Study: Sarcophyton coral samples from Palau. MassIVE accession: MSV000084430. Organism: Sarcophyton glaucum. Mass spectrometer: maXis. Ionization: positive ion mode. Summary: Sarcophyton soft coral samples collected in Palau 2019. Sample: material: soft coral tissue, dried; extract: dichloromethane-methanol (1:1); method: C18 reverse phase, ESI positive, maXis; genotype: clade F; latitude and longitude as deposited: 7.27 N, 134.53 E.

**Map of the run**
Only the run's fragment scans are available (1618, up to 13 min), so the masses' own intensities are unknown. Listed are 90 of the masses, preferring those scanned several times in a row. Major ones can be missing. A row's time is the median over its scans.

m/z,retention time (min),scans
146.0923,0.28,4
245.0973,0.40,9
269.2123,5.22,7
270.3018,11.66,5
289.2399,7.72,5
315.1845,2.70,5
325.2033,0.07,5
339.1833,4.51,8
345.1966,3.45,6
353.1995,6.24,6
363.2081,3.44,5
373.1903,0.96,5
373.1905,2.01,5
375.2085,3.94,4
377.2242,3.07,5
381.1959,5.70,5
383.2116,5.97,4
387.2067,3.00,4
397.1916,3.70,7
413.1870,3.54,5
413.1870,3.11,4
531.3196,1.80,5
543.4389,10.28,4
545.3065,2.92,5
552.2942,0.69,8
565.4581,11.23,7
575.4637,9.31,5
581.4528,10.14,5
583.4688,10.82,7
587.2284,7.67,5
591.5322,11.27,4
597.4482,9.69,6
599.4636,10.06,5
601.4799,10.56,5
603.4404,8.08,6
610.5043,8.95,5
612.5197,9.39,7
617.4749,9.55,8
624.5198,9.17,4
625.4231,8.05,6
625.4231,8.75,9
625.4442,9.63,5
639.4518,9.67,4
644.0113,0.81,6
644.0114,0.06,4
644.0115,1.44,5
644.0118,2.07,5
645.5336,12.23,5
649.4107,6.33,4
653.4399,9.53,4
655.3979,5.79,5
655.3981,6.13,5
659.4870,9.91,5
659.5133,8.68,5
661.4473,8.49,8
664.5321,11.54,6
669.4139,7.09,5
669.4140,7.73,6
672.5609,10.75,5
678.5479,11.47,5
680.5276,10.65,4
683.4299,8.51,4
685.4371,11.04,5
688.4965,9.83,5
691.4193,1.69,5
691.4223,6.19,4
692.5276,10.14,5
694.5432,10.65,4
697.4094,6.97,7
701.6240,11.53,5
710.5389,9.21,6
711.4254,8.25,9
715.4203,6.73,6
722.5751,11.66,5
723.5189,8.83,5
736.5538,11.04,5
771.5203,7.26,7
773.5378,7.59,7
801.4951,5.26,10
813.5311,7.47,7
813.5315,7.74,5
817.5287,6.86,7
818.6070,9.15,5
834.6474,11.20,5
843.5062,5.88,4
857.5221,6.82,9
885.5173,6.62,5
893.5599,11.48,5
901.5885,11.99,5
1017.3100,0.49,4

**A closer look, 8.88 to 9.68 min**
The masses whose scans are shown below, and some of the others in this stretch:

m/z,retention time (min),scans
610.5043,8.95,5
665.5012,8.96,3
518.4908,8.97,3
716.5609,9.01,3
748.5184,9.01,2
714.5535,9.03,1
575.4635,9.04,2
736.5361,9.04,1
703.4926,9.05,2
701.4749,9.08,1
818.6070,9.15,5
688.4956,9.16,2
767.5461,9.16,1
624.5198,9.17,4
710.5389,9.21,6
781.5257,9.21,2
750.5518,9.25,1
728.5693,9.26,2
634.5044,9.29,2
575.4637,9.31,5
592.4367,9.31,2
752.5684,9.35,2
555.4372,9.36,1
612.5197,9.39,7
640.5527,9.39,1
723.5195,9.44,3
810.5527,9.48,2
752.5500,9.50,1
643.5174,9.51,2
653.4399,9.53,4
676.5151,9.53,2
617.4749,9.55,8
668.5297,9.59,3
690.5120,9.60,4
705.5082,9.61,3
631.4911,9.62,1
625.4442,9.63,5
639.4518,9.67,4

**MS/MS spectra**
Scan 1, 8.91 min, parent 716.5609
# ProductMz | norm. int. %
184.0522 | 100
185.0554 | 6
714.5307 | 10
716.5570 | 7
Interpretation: Ranked ion formulas (unconfirmed): C40H79NO7P+ 0.50.

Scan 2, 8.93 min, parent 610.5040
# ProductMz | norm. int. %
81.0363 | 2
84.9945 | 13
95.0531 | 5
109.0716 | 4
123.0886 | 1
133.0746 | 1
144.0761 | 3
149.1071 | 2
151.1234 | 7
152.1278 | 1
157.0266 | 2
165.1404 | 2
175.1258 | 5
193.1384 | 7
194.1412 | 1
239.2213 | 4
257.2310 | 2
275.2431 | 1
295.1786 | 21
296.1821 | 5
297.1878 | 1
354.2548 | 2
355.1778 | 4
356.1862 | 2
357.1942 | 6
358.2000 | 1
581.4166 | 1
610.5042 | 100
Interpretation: Small ions: 151.1234 C9H15N2+, 149.1071 C9H13N2+.

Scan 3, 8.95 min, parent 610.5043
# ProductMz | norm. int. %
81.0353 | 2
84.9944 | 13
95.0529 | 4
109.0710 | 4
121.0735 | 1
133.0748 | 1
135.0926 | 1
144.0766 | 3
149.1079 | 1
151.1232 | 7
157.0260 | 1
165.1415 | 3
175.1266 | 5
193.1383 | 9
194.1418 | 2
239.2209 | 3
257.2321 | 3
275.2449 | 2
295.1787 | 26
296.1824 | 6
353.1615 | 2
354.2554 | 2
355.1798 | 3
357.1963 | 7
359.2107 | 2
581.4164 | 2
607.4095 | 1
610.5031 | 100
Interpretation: Small ions: 151.1232 C9H15N2+, 149.1079 C9H13N2+, 144.0766 C5H10N3O2+.

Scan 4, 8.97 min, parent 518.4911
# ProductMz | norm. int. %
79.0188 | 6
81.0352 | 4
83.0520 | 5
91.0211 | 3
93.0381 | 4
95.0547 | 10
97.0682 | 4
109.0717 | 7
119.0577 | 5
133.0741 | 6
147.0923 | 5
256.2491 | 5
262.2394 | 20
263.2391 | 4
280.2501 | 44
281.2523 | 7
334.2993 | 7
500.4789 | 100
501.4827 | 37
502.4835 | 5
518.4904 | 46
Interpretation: Losses from the precursor: H2O to 500.4789.

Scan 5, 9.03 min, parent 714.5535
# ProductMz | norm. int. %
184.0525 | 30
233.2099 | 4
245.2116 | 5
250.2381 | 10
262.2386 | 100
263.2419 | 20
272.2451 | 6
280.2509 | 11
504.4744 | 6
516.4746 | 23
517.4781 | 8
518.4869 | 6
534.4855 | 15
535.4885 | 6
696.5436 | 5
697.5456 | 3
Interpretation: Likely the lipid HexCer 34:2;O3 (C40H75NO9, [M+H]+). Estimated probability 0.76.
Peak assignments:
- 184.0525 C12H8O2+•
- 245.2116 C14H29O3+
- 262.2386 C14H32NO3+
- 696.5436 C40H74NO8+

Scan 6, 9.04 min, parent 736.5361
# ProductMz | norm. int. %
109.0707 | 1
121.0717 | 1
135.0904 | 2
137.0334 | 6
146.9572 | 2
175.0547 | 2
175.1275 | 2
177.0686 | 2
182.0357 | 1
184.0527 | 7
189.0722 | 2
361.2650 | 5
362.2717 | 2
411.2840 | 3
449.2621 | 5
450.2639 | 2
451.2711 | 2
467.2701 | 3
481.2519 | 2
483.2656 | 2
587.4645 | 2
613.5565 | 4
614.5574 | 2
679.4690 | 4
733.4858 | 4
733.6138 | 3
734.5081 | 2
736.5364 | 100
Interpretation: Comes out with scan 5, and together they fit one molecule, C40H75NO9, as [M+H]+ there and [M+Na]+ here. So this ion is probably C40H75NNaO9+.

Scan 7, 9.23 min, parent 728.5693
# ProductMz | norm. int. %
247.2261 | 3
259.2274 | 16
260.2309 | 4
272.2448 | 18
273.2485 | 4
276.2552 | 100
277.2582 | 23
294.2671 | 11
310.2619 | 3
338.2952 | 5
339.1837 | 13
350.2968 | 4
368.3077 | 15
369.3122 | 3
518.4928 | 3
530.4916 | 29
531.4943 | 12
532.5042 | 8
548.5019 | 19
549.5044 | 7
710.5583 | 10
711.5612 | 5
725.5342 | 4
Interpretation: Tentative composition C41H78NO9+. This scan alone may not settle the call.

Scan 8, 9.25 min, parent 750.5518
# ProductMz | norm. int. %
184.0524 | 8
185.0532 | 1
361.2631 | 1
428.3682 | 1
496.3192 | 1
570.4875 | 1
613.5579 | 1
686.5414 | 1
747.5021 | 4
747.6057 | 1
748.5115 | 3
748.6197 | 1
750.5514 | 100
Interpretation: Tentative composition C41H77NNaO9+. This ion alone may not settle the call.

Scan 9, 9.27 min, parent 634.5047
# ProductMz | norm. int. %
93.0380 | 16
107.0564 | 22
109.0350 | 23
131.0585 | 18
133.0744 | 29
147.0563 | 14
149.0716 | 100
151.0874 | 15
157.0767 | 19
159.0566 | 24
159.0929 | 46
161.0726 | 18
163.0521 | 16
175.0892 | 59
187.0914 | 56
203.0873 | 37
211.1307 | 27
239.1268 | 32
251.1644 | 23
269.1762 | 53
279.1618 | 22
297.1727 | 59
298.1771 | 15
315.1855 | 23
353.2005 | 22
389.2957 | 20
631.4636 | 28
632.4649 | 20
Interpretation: No annotation.

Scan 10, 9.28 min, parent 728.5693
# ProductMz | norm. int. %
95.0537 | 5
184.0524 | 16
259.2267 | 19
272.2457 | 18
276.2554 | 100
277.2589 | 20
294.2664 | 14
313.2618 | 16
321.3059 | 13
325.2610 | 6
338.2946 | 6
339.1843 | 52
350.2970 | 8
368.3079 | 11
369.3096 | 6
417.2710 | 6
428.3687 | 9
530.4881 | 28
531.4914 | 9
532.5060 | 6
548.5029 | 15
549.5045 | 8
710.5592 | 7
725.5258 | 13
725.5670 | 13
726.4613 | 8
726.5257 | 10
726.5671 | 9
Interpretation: Tentative composition C41H78NO9+. This scan alone may not settle the call.

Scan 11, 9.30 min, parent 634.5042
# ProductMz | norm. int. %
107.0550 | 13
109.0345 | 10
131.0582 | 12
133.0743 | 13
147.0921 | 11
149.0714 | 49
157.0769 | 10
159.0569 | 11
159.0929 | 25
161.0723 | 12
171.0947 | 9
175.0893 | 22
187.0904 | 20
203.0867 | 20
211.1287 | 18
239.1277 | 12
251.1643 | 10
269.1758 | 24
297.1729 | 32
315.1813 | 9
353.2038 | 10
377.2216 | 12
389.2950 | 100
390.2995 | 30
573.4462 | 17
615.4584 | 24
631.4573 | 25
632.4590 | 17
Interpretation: No confident match or formula.

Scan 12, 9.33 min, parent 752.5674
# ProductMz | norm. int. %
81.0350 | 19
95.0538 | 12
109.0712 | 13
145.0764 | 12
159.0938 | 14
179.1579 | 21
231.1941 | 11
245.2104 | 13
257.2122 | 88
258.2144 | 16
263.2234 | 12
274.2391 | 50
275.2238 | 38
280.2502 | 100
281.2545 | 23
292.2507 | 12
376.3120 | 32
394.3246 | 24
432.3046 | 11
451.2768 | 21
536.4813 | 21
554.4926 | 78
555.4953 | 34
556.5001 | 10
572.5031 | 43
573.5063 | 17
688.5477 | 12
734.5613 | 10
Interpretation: Losses from the precursor: C6H12O6 to 572.5031. Small ions: 145.0764 C9H9N2+.

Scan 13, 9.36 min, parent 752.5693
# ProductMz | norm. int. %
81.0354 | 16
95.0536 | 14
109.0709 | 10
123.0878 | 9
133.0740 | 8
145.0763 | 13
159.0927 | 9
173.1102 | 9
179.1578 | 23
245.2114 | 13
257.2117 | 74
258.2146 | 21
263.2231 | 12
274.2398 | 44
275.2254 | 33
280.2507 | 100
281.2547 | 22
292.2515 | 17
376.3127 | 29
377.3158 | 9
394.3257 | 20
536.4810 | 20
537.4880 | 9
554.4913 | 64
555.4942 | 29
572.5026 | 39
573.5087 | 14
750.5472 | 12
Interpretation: Losses from the precursor: C6H12O6 to 572.5026. Small ions: 145.0763 C9H9N2+.

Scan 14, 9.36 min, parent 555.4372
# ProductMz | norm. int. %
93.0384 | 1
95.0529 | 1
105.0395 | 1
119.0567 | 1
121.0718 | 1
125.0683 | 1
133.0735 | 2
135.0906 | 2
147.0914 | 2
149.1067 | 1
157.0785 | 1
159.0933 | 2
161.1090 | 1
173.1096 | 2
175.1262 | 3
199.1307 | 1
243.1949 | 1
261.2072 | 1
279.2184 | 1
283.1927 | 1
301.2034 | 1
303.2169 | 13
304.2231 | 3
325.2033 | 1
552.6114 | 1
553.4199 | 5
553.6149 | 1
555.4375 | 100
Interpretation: Small ions: 149.1067 C9H13N2+.

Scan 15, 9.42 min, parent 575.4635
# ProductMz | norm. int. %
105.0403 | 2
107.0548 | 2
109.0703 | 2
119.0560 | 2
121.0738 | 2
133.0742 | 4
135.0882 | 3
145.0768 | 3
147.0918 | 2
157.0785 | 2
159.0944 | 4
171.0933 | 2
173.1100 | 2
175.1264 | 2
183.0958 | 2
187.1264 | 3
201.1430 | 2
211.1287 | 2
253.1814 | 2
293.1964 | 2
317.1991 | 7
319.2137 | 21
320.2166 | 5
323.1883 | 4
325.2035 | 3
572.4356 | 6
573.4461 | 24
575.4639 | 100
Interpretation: Unknown.

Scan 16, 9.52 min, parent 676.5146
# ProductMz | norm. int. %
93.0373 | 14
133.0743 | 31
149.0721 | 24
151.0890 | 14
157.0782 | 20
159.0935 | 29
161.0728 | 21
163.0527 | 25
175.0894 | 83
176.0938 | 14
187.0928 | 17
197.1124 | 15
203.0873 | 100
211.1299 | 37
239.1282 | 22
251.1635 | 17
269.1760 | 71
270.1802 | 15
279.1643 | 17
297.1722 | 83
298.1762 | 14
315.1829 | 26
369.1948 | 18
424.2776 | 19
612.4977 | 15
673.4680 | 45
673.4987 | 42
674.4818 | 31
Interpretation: Losses from the precursor: CH2O2 + H2O to 612.4977.

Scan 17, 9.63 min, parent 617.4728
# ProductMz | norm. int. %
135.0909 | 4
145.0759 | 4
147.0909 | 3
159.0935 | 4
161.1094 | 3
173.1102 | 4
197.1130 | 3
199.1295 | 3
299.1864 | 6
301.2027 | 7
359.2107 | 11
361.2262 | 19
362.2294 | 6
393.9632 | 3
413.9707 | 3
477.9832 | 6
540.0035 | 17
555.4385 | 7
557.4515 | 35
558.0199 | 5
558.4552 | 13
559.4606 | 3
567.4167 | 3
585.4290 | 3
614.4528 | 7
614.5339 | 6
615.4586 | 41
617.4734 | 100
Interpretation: Losses from the precursor: C2H4O2 to 557.4515. Small ions: 145.0759 C9H9N2+.

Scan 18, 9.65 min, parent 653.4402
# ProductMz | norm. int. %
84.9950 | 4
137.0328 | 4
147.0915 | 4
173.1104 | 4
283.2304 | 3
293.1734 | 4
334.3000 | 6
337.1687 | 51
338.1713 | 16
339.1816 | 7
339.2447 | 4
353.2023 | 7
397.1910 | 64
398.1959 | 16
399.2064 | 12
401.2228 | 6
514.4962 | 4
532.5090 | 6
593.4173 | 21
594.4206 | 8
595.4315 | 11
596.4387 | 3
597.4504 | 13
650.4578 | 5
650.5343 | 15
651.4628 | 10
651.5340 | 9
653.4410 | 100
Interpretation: Losses from the precursor: C2H4O2 to 593.4173.

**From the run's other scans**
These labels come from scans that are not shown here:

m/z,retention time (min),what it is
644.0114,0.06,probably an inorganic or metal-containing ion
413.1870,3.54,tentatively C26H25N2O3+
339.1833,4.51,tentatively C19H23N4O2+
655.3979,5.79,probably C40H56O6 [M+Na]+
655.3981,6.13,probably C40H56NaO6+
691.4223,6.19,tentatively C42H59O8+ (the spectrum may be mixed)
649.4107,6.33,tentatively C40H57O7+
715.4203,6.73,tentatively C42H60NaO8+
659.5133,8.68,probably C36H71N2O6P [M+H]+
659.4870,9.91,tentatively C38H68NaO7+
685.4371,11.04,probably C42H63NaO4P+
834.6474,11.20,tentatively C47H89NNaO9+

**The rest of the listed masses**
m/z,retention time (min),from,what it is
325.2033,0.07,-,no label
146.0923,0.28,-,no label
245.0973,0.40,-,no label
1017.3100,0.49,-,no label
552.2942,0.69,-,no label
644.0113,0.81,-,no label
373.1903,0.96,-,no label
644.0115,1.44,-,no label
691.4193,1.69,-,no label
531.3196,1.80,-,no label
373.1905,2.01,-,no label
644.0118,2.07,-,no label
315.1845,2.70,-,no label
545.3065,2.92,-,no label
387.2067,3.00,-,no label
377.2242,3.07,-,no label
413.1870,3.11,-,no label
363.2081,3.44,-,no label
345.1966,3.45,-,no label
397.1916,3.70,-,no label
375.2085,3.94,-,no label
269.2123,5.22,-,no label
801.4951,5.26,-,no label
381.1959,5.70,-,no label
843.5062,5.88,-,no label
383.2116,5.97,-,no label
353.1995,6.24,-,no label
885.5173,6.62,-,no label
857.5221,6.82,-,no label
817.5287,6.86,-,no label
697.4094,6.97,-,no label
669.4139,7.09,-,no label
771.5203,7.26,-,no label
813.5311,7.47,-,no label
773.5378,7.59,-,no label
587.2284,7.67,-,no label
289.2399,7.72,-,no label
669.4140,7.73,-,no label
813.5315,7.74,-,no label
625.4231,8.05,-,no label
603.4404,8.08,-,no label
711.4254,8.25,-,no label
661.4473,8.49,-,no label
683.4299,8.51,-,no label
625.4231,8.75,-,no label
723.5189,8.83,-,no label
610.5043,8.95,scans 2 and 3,no label
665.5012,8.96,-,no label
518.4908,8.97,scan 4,no label
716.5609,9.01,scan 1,no label
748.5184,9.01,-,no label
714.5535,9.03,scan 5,"likely HexCer 34:2;O3, C40H75NO9 [M+H]+"
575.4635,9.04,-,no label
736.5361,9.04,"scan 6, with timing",probably [M+Na]+ of the molecule that gives 714.5535 (likely HexCer 34:2;O3)
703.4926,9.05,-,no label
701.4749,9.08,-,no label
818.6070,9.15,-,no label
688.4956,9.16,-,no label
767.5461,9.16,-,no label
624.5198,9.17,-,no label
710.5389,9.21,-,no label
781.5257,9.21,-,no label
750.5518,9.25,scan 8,tentatively C41H77NNaO9+
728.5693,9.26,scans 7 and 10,tentatively C41H78NO9+
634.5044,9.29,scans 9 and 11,no label
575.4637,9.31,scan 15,no label
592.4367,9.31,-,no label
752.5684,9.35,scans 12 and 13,no label
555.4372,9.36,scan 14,no label
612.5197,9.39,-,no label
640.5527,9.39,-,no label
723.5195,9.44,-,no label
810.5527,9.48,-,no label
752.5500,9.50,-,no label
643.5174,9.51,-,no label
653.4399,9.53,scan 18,no label
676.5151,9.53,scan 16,no label
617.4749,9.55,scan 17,no label
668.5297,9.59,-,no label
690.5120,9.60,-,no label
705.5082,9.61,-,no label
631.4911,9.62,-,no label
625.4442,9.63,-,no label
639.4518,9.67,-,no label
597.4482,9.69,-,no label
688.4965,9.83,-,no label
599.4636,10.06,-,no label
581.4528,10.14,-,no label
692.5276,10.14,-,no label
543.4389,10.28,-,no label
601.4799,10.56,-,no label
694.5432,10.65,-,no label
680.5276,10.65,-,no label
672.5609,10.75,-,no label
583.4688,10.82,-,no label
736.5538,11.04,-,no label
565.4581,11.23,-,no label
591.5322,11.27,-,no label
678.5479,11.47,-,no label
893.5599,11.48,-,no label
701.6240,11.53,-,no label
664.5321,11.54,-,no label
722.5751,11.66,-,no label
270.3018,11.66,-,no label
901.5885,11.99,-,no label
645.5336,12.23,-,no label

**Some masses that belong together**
- At 9.03 min, 2 masses probably come from one molecule, likely HexCer 34:2;O3 (C40H75NO9): 714.5535 [M+H]+ and 736.5361 [M+Na]+.